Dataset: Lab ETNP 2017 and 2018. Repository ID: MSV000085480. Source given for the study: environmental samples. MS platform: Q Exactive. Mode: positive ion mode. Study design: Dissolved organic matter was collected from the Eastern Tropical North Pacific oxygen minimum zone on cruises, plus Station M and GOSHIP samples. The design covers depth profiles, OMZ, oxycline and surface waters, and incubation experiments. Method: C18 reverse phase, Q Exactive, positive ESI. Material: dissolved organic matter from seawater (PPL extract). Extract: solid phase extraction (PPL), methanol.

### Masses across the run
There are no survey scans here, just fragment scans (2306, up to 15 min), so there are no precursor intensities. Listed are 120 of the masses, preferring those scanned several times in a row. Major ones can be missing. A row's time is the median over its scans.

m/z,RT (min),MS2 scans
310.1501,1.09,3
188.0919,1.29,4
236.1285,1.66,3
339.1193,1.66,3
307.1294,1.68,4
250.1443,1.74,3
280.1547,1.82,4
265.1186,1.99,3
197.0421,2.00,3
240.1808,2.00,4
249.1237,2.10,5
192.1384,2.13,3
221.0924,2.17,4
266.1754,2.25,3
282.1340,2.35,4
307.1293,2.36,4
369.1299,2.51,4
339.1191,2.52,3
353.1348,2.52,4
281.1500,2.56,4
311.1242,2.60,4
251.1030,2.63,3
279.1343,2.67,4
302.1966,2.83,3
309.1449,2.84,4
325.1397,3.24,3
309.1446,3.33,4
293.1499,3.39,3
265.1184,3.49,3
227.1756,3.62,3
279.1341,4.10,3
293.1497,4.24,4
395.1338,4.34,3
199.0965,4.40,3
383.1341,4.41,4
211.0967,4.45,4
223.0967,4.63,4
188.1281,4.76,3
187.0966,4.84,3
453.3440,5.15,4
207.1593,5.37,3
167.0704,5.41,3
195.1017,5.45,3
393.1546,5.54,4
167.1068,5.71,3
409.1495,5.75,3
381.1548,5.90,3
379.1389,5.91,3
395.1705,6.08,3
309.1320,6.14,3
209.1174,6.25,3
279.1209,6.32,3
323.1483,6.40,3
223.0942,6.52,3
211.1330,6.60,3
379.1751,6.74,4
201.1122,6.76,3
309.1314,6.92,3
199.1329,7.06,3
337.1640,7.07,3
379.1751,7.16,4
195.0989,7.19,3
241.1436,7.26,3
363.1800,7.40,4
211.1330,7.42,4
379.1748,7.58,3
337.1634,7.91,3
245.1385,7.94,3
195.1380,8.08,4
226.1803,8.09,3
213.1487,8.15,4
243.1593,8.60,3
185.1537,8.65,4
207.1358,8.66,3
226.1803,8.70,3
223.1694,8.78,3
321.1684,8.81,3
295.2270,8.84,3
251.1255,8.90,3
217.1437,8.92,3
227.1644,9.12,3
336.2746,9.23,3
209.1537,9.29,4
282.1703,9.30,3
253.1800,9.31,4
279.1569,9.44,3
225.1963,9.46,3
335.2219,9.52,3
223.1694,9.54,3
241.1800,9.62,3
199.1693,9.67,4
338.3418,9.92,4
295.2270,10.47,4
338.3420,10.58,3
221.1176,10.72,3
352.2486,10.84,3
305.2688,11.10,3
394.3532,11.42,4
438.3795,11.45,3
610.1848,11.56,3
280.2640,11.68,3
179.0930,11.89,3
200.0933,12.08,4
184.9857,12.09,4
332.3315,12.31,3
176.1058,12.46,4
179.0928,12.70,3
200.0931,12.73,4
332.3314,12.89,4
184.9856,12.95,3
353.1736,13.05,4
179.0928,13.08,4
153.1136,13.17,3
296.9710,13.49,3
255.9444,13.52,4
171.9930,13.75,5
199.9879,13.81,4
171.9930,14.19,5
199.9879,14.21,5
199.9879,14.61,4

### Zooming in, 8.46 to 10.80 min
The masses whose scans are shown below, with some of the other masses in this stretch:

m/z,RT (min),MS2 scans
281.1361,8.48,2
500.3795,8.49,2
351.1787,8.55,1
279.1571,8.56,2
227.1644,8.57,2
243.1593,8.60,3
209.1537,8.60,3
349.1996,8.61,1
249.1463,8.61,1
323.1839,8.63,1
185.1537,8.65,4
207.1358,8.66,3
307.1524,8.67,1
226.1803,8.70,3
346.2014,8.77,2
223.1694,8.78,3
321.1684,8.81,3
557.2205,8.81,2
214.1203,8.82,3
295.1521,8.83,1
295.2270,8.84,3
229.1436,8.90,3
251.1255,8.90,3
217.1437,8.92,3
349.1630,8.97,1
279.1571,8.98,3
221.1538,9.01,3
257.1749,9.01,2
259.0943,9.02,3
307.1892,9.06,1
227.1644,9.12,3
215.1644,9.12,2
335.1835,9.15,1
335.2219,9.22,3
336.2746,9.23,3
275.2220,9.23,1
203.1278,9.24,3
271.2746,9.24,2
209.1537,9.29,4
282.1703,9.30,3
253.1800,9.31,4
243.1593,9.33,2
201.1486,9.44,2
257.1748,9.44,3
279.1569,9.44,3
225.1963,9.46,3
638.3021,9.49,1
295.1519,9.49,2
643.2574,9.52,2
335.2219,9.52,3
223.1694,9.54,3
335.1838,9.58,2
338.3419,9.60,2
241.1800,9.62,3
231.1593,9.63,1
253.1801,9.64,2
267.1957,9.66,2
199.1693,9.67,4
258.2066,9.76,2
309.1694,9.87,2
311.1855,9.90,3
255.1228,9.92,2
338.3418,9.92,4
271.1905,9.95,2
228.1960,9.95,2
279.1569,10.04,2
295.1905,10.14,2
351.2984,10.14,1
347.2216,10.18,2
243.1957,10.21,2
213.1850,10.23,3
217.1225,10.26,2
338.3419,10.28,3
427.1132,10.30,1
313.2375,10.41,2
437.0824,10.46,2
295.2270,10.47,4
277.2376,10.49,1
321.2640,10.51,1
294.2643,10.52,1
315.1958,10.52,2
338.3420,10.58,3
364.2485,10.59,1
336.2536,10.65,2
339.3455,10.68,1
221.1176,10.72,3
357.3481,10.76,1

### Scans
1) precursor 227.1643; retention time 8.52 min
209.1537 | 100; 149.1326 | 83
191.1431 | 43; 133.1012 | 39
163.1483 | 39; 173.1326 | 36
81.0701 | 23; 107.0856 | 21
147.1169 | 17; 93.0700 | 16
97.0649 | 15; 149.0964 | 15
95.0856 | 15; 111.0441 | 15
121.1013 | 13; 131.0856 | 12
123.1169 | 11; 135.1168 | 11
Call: Composition C13H23O3+; not identified further. (p = 1.00).
Annotated peaks:
  209.1537: C13H21O2+
  191.1431: C13H19O+
  173.1326: C13H17+
  163.1483: C12H19+
  149.1326: C11H17+
  149.0964: C10H13O+
  147.1169: C11H15+
  135.1168: C10H15+
  133.1012: C10H13+
  131.0856: C10H11+
  123.1169: C9H15+
  121.1013: C9H13+
  111.0441: C6H7O2+
  107.0856: C8H11+
  97.0649: C6H9O+
  95.0856: C7H11+
  93.0700: C7H9+
  81.0701: C6H9+

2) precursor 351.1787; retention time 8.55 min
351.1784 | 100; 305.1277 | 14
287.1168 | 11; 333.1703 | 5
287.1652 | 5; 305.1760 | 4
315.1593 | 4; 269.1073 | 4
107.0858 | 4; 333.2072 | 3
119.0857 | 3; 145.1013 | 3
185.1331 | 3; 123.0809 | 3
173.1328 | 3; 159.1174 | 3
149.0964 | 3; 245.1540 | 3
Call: Low-mass fragments fit 173.1328 C13H17+, 159.1174 C12H15+, 149.0964 C10H13O+, 145.1013 C11H13+, 123.0809 C8H11O+, 119.0857 C9H11+, 107.0858 C8H11+.

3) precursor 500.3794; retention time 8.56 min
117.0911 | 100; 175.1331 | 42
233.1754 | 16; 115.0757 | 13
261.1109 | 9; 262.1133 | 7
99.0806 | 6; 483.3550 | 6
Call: Likely PPG (8), CC(O)COC(C)COC(C)COC(C)COC(C)COC(C)COC(C)COC(C)CO (C24H50O9, [M+NH4]+). (p = 0.76).
Annotated peaks:
  483.3550: C24H51O9+
  233.1754: C12H25O4+
  175.1331: C9H19O3+
  117.0911: C6H13O2+
  115.0757: C6H11O2+
  99.0806: C6H11O+
Candidates for C24H50O9 [M+NH4]+, with the chance of each:
  PPG (8), CC(O)COC(C)COC(C)COC(C)COC(C)COC(C)COC(C)COC(C)CO, p=0.76
  OCCCOCCCOCCCOCCCOCCCOCCCOCCCOCCCO, p=0.05
  CC(O)COC(C)COC(C)COC(C)COCC(C)OCC(C)OCC(C)OCC(C)O, p=0.04
  something else, p=0.15

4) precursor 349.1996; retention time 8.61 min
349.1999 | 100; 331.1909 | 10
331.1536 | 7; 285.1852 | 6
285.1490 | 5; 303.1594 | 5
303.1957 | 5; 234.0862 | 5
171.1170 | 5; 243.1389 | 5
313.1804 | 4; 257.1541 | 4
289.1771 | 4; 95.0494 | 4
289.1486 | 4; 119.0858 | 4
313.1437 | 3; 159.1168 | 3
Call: C20H29O5+; most likely C20H28O5 as [M+H]+. No structure assigned. (p = 0.86).
Annotated peaks:
  349.1999: C20H29O5+ precursor
  331.1909: C20H27O4+
  313.1804: C20H25O3+
  303.1957: C19H27O3+
  303.1594: C18H23O4+
  285.1852: C19H25O2+
  285.1490: C18H21O3+
  257.1541: C17H21O2+
  243.1389: C16H19O2+
  171.1170: C13H15+
  159.1168: C12H15+
  119.0858: C9H11+
  95.0494: C6H7O+

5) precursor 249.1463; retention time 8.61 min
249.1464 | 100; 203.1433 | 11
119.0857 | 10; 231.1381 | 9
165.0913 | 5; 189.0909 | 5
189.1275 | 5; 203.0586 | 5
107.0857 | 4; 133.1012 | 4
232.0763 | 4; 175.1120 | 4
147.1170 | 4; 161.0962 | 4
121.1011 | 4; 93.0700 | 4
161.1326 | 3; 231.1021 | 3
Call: C13H22NaO3+; most likely C13H22O3 as [M+Na]+. No structure assigned. This ion alone may not settle the call. (p = 0.82).
Annotated peaks:
  249.1464: C13H22NaO3+ precursor
  189.1275: C13H17O+
  175.1120: C12H15O+
  165.0913: C10H13O2+
  161.1326: C12H17+
  161.0962: C11H13O+
  147.1170: C11H15+
  133.1012: C10H13+
  121.1011: C9H13+
  119.0857: C9H11+
  107.0857: C8H11+
  93.0700: C7H9+

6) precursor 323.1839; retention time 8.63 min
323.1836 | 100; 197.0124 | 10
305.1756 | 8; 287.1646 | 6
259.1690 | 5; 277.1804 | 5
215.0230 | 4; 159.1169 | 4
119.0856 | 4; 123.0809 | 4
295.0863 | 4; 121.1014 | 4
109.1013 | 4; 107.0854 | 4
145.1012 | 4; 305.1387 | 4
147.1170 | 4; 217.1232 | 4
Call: Losses from the precursor: CH2O2 + H2O to 259.1690. Low-mass fragments fit 159.1169 C12H15+, 147.1170 C11H15+, 145.1012 C11H13+, 123.0809 C8H11O+, 121.1014 C9H13+, 119.0856 C9H11+, 109.1013 C8H13+, 107.0854 C8H11+.

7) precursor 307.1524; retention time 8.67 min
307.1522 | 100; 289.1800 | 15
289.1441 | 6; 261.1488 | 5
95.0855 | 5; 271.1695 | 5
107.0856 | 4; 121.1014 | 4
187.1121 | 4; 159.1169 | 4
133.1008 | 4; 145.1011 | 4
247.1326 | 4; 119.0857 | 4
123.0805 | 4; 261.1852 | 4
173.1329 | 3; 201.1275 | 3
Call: Ion formula probably C15H24NaO5+. This ion alone may not settle the call. (p = 0.89).
Annotated peaks:
  307.1522: C15H24NaO5+ precursor
  247.1326: C15H19O3+
  201.1275: C14H17O+
  187.1121: C13H15O+
  173.1329: C13H17+
  159.1169: C12H15+
  145.1011: C11H13+
  133.1008: C10H13+
  123.0805: C8H11O+
  121.1014: C9H13+
  119.0857: C9H11+
  107.0856: C8H11+
  95.0855: C7H11+

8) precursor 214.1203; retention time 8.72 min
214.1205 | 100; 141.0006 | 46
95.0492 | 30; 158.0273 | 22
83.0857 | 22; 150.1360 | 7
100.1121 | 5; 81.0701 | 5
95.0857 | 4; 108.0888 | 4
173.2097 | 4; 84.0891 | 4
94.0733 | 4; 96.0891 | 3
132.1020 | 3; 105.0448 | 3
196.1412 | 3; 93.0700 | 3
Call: Composition C12H17NNaO+; not identified further. This ion alone may not settle the call.

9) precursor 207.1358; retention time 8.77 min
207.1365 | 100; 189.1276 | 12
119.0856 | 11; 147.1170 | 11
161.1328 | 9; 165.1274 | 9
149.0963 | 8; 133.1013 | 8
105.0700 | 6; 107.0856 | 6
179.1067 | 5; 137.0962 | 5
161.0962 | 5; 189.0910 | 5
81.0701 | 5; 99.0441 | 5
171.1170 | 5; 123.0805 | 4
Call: C11H20NaO2+; most likely C11H20O2 as [M+Na]+. No structure assigned. This ion alone may not settle the call. (p = 0.83).
Annotated peaks:
  207.1365: C11H20NaO2+ precursor
  165.1274: C11H17O+
  147.1170: C11H15+
  137.0962: C9H13O+
  133.1013: C10H13+
  123.0805: C8H11O+
  119.0856: C9H11+
  107.0856: C8H11+
  105.0700: C8H9+
  99.0441: C5H7O2+
  81.0701: C6H9+

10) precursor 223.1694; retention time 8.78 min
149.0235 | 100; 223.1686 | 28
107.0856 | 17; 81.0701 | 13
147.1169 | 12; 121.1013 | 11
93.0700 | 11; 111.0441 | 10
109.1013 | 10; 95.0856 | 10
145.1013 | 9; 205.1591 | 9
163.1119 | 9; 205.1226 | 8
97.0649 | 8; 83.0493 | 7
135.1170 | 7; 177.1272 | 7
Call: C14H23O2+; most likely C14H22O2 as [M+H]+. No structure assigned.

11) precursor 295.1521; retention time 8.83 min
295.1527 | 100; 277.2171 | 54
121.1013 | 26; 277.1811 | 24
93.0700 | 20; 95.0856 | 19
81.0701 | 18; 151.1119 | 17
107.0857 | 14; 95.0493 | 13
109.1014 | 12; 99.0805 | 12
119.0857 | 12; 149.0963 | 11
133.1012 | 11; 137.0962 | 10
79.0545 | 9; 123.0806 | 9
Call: C14H24NaO5+; most likely C14H24O5 as [M+Na]+. No structure assigned. This ion alone may not settle the call. (p = 0.81).
Annotated peaks:
  295.1527: C14H24NaO5+ precursor
  151.1119: C10H15O+
  149.0963: C10H13O+
  137.0962: C9H13O+
  133.1012: C10H13+
  123.0806: C8H11O+
  121.1013: C9H13+
  119.0857: C9H11+
  109.1014: C8H13+
  107.0857: C8H11+
  99.0805: C6H11O+
  95.0856: C7H11+
  95.0493: C6H7O+
  93.0700: C7H9+
  81.0701: C6H9+
  79.0545: C6H7+

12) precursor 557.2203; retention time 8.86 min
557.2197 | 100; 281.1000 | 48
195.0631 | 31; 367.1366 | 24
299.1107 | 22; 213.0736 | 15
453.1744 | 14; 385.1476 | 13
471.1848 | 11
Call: Tentatively CC(O)CC(=O)OC(C)CC(=O)OC(C)CC(=O)OC(C)CC(=O)OC(C)CC(=O)OC(C)CC(=O)O or a related isomer (C24H38O13, [M+Na]+). (p = 0.53). Likely class: Carboxylic acids and derivatives.
Annotated peaks:
  557.2197: C24H38NaO13+ precursor
  471.1848: C20H32NaO11+
  385.1476: C16H26NaO9+
  367.1366: C16H24NaO8+
  299.1107: C12H20NaO7+
  281.1000: C12H18NaO6+
  213.0736: C8H14NaO5+
  195.0631: C8H12NaO4+
Candidates for C24H38O13 [M+Na]+, with the chance of each:
  CC(O)CC(=O)OC(C)CC(=O)OC(C)CC(=O)OC(C)CC(=O)OC(C)CC(=O)OC(C)CC(=O)O, p=0.47
  something else, p=0.53

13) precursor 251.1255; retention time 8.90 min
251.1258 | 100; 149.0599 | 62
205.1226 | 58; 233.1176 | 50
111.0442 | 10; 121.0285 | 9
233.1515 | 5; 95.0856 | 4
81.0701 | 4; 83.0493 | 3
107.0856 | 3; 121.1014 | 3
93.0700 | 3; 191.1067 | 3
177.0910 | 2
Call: C12H20NaO4+; most likely C12H20O4 as [M+Na]+. No structure assigned.

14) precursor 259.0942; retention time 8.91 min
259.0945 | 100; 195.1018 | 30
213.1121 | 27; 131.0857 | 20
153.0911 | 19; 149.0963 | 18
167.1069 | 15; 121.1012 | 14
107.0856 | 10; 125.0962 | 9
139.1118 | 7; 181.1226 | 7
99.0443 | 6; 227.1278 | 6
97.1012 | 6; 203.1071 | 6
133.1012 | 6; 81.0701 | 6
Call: C13H16NaO4+; most likely C13H16O4 as [M+Na]+. No structure assigned. This scan alone may not settle the call. (p = 0.73).
Annotated peaks:
  259.0945: C13H16NaO4+ precursor
  195.1018: C11H15O3+
  167.1069: C10H15O2+
  153.0911: C9H13O2+
  149.0963: C10H13O+
  139.1118: C9H15O+
  133.1012: C10H13+
  131.0857: C10H11+
  125.0962: C8H13O+
  121.1012: C9H13+
  107.0856: C8H11+
  99.0443: C5H7O2+
  97.1012: C7H13+
  81.0701: C6H9+

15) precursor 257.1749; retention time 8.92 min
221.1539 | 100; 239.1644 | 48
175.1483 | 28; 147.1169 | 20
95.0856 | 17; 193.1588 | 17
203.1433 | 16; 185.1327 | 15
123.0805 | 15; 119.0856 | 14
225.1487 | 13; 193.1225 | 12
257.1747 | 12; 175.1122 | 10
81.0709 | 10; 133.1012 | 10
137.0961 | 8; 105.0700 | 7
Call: Tentatively the lipid FA 14:2;O2 (C14H24O4, [M+H]+). (p = 0.64).
Annotated peaks:
  257.1747: C14H25O4+ precursor
  239.1644: C14H23O3+
  225.1487: C13H21O3+
  221.1539: C14H21O2+
  203.1433: C14H19O+
  193.1588: C13H21O+
  193.1225: C12H17O2+
  185.1327: C14H17+
  175.1483: C13H19+
  175.1122: C12H15O+
  147.1169: C11H15+
  137.0961: C9H13O+
  133.1012: C10H13+
  123.0805: C8H11O+
  119.0856: C9H11+
  105.0700: C8H9+
  95.0856: C7H11+
  81.0709: C6H9+

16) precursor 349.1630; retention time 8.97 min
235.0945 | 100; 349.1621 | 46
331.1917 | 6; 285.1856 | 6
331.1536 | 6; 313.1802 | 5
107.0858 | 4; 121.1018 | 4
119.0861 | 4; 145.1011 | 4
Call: Ion formula probably C17H26NaO6+. (p = 0.53).
Annotated peaks:
  349.1621: C17H26NaO6+ precursor
  235.0945: C11H16NaO4+
  145.1011: C11H13+
  121.1018: C9H13+
  119.0861: C9H11+
  107.0858: C8H11+

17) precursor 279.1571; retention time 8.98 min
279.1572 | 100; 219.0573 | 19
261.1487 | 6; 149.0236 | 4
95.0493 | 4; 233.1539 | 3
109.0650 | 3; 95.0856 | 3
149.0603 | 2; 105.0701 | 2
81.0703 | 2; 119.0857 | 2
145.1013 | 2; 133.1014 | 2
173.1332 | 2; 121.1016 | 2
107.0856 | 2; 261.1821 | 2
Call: Appears at about the same time as scan 15, and the two masses fit one molecule, C14H24O4, as [M+H]+ there and [M+Na]+ here. That would make the ion C14H24NaO4+.

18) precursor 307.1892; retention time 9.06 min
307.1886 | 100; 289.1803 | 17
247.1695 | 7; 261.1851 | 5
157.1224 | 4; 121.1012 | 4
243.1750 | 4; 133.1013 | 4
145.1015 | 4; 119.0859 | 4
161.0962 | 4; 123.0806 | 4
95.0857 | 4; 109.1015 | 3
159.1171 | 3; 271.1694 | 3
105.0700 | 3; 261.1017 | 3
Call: Low-mass fragments fit 159.1171 C12H15+, 157.1224 C9H17O2+, 145.1015 C11H13+, 133.1013 C10H13+, 123.0806 C8H11O+, 121.1012 C9H13+, 119.0859 C9H11+, 109.1015 C8H13+, 105.0700 C8H9+, 95.0857 C7H11+.

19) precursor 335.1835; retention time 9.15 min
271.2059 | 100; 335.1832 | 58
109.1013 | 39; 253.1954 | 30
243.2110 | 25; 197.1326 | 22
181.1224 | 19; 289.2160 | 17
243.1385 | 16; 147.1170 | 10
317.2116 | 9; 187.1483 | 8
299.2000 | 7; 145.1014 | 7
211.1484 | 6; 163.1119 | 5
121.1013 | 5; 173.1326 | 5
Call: Ion formula probably C17H28NaO5+. This scan alone may not settle the call.

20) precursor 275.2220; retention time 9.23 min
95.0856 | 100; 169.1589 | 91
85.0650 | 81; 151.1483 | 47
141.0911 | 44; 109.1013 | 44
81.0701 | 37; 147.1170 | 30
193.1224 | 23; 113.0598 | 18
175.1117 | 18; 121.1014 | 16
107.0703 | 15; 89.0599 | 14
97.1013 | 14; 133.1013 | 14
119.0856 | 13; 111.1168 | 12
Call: C15H31O4+; most likely C15H30O4 as [M+H]+. No structure assigned. (p = 0.79).
Annotated peaks:
  169.1589: C11H21O+
  151.1483: C11H19+
  147.1170: C11H15+
  141.0911: C8H13O2+
  133.1013: C10H13+
  121.1014: C9H13+
  119.0856: C9H11+
  113.0598: C6H9O2+
  111.1168: C8H15+
  109.1013: C8H13+
  107.0703: C4H11O3+
  97.1013: C7H13+
  95.0856: C7H11+
  85.0650: C5H9O+
  81.0701: C6H9+

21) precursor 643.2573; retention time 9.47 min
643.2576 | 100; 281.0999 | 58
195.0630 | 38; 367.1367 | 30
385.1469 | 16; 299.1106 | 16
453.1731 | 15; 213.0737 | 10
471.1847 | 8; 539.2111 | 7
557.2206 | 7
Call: Tentatively CC(O)CC(=O)OC(C)CC(=O)OC(C)CC(=O)OC(C)CC(=O)OC(C)CC(=O)OC(C)CC(=O)OC(C)CC(=O)O or a related isomer (C28H44O15, [M+Na]+). (p = 0.52). Likely class: Carboxylic acids and derivatives.
Annotated peaks:
  643.2576: C28H44NaO15+ precursor
  557.2206: C24H38NaO13+
  471.1847: C20H32NaO11+
  453.1731: C20H30NaO10+
  385.1469: C16H26NaO9+
  367.1367: C16H24NaO8+
  299.1106: C12H20NaO7+
  281.0999: C12H18NaO6+
  213.0737: C8H14NaO5+
  195.0630: C8H12NaO4+
Candidates for C28H44O15 [M+Na]+, with the chance of each:
  CC(O)CC(=O)OC(C)CC(=O)OC(C)CC(=O)OC(C)CC(=O)OC(C)CC(=O)OC(C)CC(=O)OC(C)CC(=O)O, p=0.47
  something else, p=0.53

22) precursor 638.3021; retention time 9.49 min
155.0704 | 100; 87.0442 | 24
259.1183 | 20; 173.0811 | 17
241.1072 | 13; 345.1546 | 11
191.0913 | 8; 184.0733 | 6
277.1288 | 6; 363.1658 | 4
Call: Comes out with scan 21, and together they fit one molecule, C28H44O15, as [M+Na]+ there and [M+NH4]+ here. Likely CC(O)CC(=O)OC(C)CC(=O)OC(C)CC(=O)OC(C)CC(=O)OC(C)CC(=O)OC(C)CC(=O)OC(C)CC(=O)O (C28H44O15, [M+NH4]+). (p = 0.75). Likely class: Carboxylic acids and derivatives.
Annotated peaks:
  363.1658: C16H27O9+
  345.1546: C16H25O8+
  277.1288: C12H21O7+
  259.1183: C12H19O6+
  241.1072: C12H17O5+
  191.0913: C8H15O5+
  173.0811: C8H13O4+
  155.0704: C8H11O3+
  87.0442: C4H7O2+
Candidates for C28H44O15 [M+NH4]+, with the chance of each:
  CC(O)CC(=O)OC(C)CC(=O)OC(C)CC(=O)OC(C)CC(=O)OC(C)CC(=O)OC(C)CC(=O)OC(C)CC(=O)O, p=0.75
  something else, p=0.25

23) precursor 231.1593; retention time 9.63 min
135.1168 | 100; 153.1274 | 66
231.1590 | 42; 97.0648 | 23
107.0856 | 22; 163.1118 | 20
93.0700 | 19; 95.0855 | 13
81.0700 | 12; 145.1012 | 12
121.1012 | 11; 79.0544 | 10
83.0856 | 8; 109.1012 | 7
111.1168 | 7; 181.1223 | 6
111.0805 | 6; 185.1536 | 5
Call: Tentatively 11-methoxy-11-oxoundecanoic acid, COC(=O)CCCCCCCCCC(=O)O or a related isomer (C12H22O4, [M+H]+). (p = 0.51).
Annotated peaks:
  231.1590: C12H23O4+ precursor
  185.1536: C11H21O2+
  181.1223: C11H17O2+
  163.1118: C11H15O+
  153.1274: C10H17O+
  145.1012: C11H13+
  135.1168: C10H15+
  121.1012: C9H13+
  111.1168: C8H15+
  111.0805: C7H11O+
  109.1012: C8H13+
  107.0856: C8H11+
  97.0648: C6H9O+
  95.0855: C7H11+
  93.0700: C7H9+
  83.0856: C6H11+
  81.0700: C6H9+
  79.0544: C6H7+
Candidates for C12H22O4 [M+H]+, with the chance of each:
  11-methoxy-11-oxoundecanoic acid, COC(=O)CCCCCCCCCC(=O)O, p=0.14
  Dodecanedioic acid, O=C(O)CCCCCCCCCCC(=O)O, p=0.13
  something else, p=0.73

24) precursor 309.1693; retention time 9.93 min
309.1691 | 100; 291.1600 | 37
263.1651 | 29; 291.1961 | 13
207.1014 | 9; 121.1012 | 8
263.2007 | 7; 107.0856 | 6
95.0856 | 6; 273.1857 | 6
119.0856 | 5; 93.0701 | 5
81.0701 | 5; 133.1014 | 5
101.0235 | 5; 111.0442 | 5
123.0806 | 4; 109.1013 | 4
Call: Ion formula probably C17H25O5+. (p = 0.68).
Annotated peaks:
  309.1691: C17H25O5+ precursor
  291.1600: C17H23O4+
  263.1651: C16H23O3+
  207.1014: C12H15O3+
  133.1014: C10H13+
  123.0806: C8H11O+
  121.1012: C9H13+
  119.0856: C9H11+
  111.0442: C6H7O2+
  109.1013: C8H13+
  107.0856: C8H11+
  101.0235: C4H5O3+
  95.0856: C7H11+
  93.0701: C7H9+
  81.0701: C6H9+

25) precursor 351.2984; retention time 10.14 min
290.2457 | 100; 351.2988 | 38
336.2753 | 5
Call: Ion formula probably C19H40N2NaO2+. (p = 0.68). Likely class: Fatty Acyls.
Annotated peaks:
  351.2988: C19H40N2NaO2+ precursor
  290.2457: C17H33NNaO+

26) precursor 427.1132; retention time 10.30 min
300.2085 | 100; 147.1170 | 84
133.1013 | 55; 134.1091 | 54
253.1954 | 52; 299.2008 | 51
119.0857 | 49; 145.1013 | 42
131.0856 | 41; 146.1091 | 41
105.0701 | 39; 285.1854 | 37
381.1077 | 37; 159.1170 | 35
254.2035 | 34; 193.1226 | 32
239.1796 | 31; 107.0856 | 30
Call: Losses from the precursor: CH2O2 to 381.1077. Low-mass fragments fit 159.1170 C12H15+, 147.1170 C11H15+, 145.1013 C11H13+, 133.1013 C10H13+, 131.0856 C10H11+, 119.0857 C9H11+, 107.0856 C8H11+, 105.0701 C8H9+.

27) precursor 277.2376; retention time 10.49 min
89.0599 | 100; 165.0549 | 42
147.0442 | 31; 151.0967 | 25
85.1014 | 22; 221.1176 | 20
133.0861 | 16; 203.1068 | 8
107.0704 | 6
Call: [M+H]+ of C15H32O4; best candidate, uncertain: 2-[2-(2-nonoxyethoxy)ethoxy]ethanol, CCCCCCCCCOCCOCCOCCO. (p = 0.61). Likely class: Organooxygen compounds.
Annotated peaks:
  151.0967: C6H15O4+
  107.0704: C4H11O3+
  85.1014: C6H13+
Candidates for C15H32O4 [M+H]+, with the chance of each:
  2-[2-(2-nonoxyethoxy)ethoxy]ethanol, CCCCCCCCCOCCOCCOCCO, p=0.61
  something else, p=0.39

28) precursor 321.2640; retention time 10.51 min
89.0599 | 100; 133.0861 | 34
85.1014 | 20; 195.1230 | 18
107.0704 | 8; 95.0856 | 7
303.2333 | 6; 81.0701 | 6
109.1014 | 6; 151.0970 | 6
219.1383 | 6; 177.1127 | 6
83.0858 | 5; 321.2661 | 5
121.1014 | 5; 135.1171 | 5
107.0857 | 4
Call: Tentatively 2-[2-[2-(2-nonoxyethoxy)ethoxy]ethoxy]ethanol, CCCCCCCCCOCCOCCOCCOCCO or a related isomer (C17H36O5, [M+H]+). (p = 0.51). Likely class: Organooxygen compounds.
Annotated peaks:
  321.2661: C17H37O5+ precursor
  195.1230: C8H19O5+
  151.0970: C6H15O4+
  135.1171: C10H15+
  121.1014: C9H13+
  109.1014: C8H13+
  107.0857: C8H11+
  107.0704: C4H11O3+
  95.0856: C7H11+
  85.1014: C6H13+
  83.0858: C6H11+
  81.0701: C6H9+
Candidates for C17H36O5 [M+H]+, with the chance of each:
  2-[2-[2-(2-nonoxyethoxy)ethoxy]ethoxy]ethanol, CCCCCCCCCOCCOCCOCCOCCO, p=0.20
  something else, p=0.80

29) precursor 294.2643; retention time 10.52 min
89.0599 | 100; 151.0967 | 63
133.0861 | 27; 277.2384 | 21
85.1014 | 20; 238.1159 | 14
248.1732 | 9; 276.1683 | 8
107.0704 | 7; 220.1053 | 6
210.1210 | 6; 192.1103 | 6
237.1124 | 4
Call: Appears at about the same time as scan 27, and together they fit one molecule, C15H32O4, as [M+H]+ there and [M+NH4]+ here. [M+NH4]+ of C15H32O4; best candidate, uncertain: 2-[2-(2-nonoxyethoxy)ethoxy]ethanol, CCCCCCCCCOCCOCCOCCO. (p = 0.56). Likely class: Organooxygen compounds.
Annotated peaks:
  277.2384: C15H33O4+
  151.0967: C6H15O4+
  107.0704: C4H11O3+
  85.1014: C6H13+
Candidates for C15H32O4 [M+NH4]+, with the chance of each:
  2-[2-(2-nonoxyethoxy)ethoxy]ethanol, CCCCCCCCCOCCOCCOCCO, p=0.56
  2-[2-[2-(7-methyloctoxy)ethoxy]ethoxy]ethanol, CC(C)CCCCCCOCCOCCOCCO, p=0.03
  something else, p=0.41

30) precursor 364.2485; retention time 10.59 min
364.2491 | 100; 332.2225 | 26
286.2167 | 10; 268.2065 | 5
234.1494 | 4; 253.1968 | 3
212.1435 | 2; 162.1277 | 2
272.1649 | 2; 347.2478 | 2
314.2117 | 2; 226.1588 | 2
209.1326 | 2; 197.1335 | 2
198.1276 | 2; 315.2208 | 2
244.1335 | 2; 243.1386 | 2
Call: C21H34NO4+; most likely C21H33NO4 as [M+H]+. No structure assigned. (p = 0.79).
Annotated peaks:
  364.2491: C21H34NO4+ precursor
  332.2225: C20H30NO3+
  314.2117: C20H28NO2+
  286.2167: C19H28NO+
  268.2065: C19H26N+
  234.1494: C14H20NO2+
  198.1276: C14H16N+
  197.1335: C15H17+
  162.1277: C11H16N+

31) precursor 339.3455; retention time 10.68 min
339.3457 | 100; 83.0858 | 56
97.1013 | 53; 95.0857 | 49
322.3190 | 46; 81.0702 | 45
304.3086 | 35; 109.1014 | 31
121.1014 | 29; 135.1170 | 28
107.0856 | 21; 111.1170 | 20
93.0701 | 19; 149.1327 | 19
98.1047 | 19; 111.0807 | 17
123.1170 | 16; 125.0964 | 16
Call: Tentatively the lipid FA 22:1 amide (C22H43NO, [M+H]+). The selected precursor is its M+1 isotope peak. (p = 0.91)

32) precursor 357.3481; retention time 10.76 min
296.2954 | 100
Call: C21H45N2O2+; most likely C21H44N2O2 as [M+H]+. No structure assigned. (p = 0.88).
Annotated peaks:
  296.2954: C19H38NO+
Candidates for C21H44N2O2 [M+H]+, with the chance of each:
  3-(hexadecanoylamino)-N,N-dimethylpropan-1-amine oxide, CCCCCCCCCCCCCCCC(=O)NCCC[N+](C)(C)[O-], p=0.43
  N-[3-(2-hydroxyethylamino)propyl]hexadecanamide, CCCCCCCCCCCCCCCC(=O)NCCCNCCO, p=0.03
  something else, p=0.54

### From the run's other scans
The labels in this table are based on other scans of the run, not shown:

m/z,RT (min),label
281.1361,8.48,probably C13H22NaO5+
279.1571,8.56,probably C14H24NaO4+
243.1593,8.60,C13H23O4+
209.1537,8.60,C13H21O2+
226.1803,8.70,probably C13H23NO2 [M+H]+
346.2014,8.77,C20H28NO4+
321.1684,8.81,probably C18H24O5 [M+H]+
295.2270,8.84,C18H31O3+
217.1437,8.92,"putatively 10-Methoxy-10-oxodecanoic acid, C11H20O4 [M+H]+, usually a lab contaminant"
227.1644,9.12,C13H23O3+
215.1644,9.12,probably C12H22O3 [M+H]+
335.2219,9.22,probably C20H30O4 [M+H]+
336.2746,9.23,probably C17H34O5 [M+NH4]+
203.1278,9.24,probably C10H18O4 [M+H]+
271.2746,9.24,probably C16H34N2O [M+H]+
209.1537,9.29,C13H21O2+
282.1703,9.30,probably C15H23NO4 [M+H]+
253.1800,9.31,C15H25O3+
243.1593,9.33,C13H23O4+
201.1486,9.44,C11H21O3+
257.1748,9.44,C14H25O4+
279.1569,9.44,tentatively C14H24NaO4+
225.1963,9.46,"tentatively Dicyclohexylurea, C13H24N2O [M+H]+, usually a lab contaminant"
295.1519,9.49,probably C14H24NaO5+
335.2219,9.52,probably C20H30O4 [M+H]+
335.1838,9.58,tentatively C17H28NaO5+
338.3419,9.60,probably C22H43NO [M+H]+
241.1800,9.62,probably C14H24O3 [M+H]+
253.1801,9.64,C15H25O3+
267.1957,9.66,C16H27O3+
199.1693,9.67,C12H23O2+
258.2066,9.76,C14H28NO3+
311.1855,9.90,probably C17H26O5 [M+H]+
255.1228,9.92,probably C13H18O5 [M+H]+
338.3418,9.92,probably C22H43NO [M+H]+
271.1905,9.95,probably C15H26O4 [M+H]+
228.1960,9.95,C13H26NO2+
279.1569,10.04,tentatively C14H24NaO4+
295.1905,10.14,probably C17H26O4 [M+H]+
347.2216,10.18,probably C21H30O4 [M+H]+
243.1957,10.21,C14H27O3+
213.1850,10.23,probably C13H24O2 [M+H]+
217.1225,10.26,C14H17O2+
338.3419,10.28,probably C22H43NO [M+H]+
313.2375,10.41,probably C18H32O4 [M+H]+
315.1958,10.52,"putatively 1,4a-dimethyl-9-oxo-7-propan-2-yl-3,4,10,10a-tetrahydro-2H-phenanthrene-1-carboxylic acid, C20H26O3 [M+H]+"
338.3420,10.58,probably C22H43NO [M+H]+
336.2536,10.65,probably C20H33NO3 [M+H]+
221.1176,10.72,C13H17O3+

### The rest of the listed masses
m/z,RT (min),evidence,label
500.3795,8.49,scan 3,"likely PPG (8), C24H50O9 [M+NH4]+, usually a lab contaminant"
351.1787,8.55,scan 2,no label
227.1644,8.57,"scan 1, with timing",probably [M+H]+ of the molecule that gives 249.1463 (C13H22O3)
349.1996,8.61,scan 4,probably C20H28O5 [M+H]+
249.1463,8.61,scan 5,probably C13H22O3 [M+Na]+
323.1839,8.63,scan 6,no label
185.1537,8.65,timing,probably [M+H]+ of the molecule that gives 207.1358 (C11H20O2)
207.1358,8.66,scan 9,probably C11H20O2 [M+Na]+
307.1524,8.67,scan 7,tentatively C15H24NaO5+
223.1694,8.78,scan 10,probably C14H22O2 [M+H]+
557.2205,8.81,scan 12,"tentatively CC(O)CC(=O)OC(C)CC(=O)OC(C)CC(=O)OC(C)CC(=O)OC(C)CC(=O)OC(C)CC(=O)O or an isomer, C24H38O13 [M+Na]+, usually a lab contaminant"
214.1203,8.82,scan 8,probably C12H17NNaO+
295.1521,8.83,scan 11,probably C14H24O5 [M+Na]+
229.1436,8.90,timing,probably [M+H]+ of the molecule that gives 251.1255 (C12H20O4)
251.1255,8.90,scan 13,probably C12H20O4 [M+Na]+
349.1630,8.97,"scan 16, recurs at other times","tentatively C17H26NaO6+ (perhaps background, or a peak's tail)"
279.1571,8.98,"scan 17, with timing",probably [M+Na]+ of the molecule that gives 257.1749 (tentatively FA 14:2;O2)
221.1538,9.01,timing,probably [M+H-2H2O]+ of the molecule that gives 257.1749 (tentatively FA 14:2;O2)
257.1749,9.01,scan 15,"tentatively FA 14:2;O2, C14H24O4 [M+H]+"
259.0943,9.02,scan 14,probably C13H16O4 [M+Na]+
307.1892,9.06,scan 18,no label
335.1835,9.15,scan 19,tentatively C17H28NaO5+
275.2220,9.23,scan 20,probably C15H30O4 [M+H]+
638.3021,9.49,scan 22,"likely CC(O)CC(=O)OC(C)CC(=O)OC(C)CC(=O)OC(C)CC(=O)OC(C)CC(=O)OC(C)CC(=O)OC(C)CC(=O)O, C28H44O15 [M+NH4]+, usually a lab contaminant"
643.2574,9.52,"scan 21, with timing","probably [M+Na]+ of the molecule that gives 638.3021 (C28H44O15), usually a lab contaminant"
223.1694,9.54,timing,probably [M+H-H2O]+ of the molecule that gives 241.1800 (C14H24O3)
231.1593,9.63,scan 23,"tentatively 11-methoxy-11-oxoundecanoic acid or an isomer, C12H22O4 [M+H]+"
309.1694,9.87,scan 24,tentatively C17H25O5+
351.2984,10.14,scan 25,tentatively C19H40N2NaO2+
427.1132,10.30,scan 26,no label
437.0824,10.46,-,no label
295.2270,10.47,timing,probably [M+H-H2O]+ of the molecule that gives 313.2375 (C18H32O4)
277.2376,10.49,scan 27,"tentatively 2-[2-(2-nonoxyethoxy)ethoxy]ethanol, C15H32O4 [M+H]+, usually a lab contaminant"
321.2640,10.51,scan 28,"tentatively 2-[2-[2-(2-nonoxyethoxy)ethoxy]ethoxy]ethanol or an isomer, C17H36O5 [M+H]+, usually a lab contaminant"
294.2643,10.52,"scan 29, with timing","probably [M+NH4]+ of the molecule that gives 277.2376 (tentatively 2-[2-(2-nonoxyethoxy)ethoxy]ethanol), usually a lab contaminant"
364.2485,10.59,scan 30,probably C21H33NO4 [M+H]+
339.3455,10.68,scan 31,perhaps an isotope peak of C22H44NO+
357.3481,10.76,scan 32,probably C21H44N2O2 [M+H]+

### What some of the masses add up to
- At 8.61 min, 2 masses probably come from one molecule, C13H22O3: 249.1463 [M+Na]+ and 227.1644 [M+H]+.
- At 8.66 min, 2 masses probably come from one molecule, C11H20O2: 207.1358 [M+Na]+ and 185.1537 [M+H]+.
- At 8.90 min, 2 masses probably come from one molecule, C12H20O4: 251.1255 [M+Na]+ and 229.1436 [M+H]+.
- At 9.01 min, 3 masses probably come from one molecule, tentatively FA 14:2;O2 (C14H24O4): 257.1749 [M+H]+, 279.1571 [M+Na]+ and 221.1538 [M+H-2H2O]+.
- At 9.49 min, 2 masses probably come from one molecule, likely CC(O)CC(=O)OC(C)CC(=O)OC(C)CC(=O)OC(C)CC(=O)OC(C)CC(=O)OC(C)CC(=O)OC(C)CC(=O)O (C28H44O15), usually a lab contaminant: 638.3021 [M+NH4]+ and 643.2574 [M+Na]+.
- At 9.62 min, 2 masses probably come from one molecule, C14H24O3: 241.1800 [M+H]+ and 223.1694 [M+H-H2O]+.
- At 10.41 min, 2 masses probably come from one molecule, C18H32O4: 313.2375 [M+H]+ and 295.2270 [M+H-H2O]+.
- At 10.49 min, 2 masses probably come from one molecule, tentatively 2-[2-(2-nonoxyethoxy)ethoxy]ethanol (C15H32O4), usually a lab contaminant: 277.2376 [M+H]+ and 294.2643 [M+NH4]+.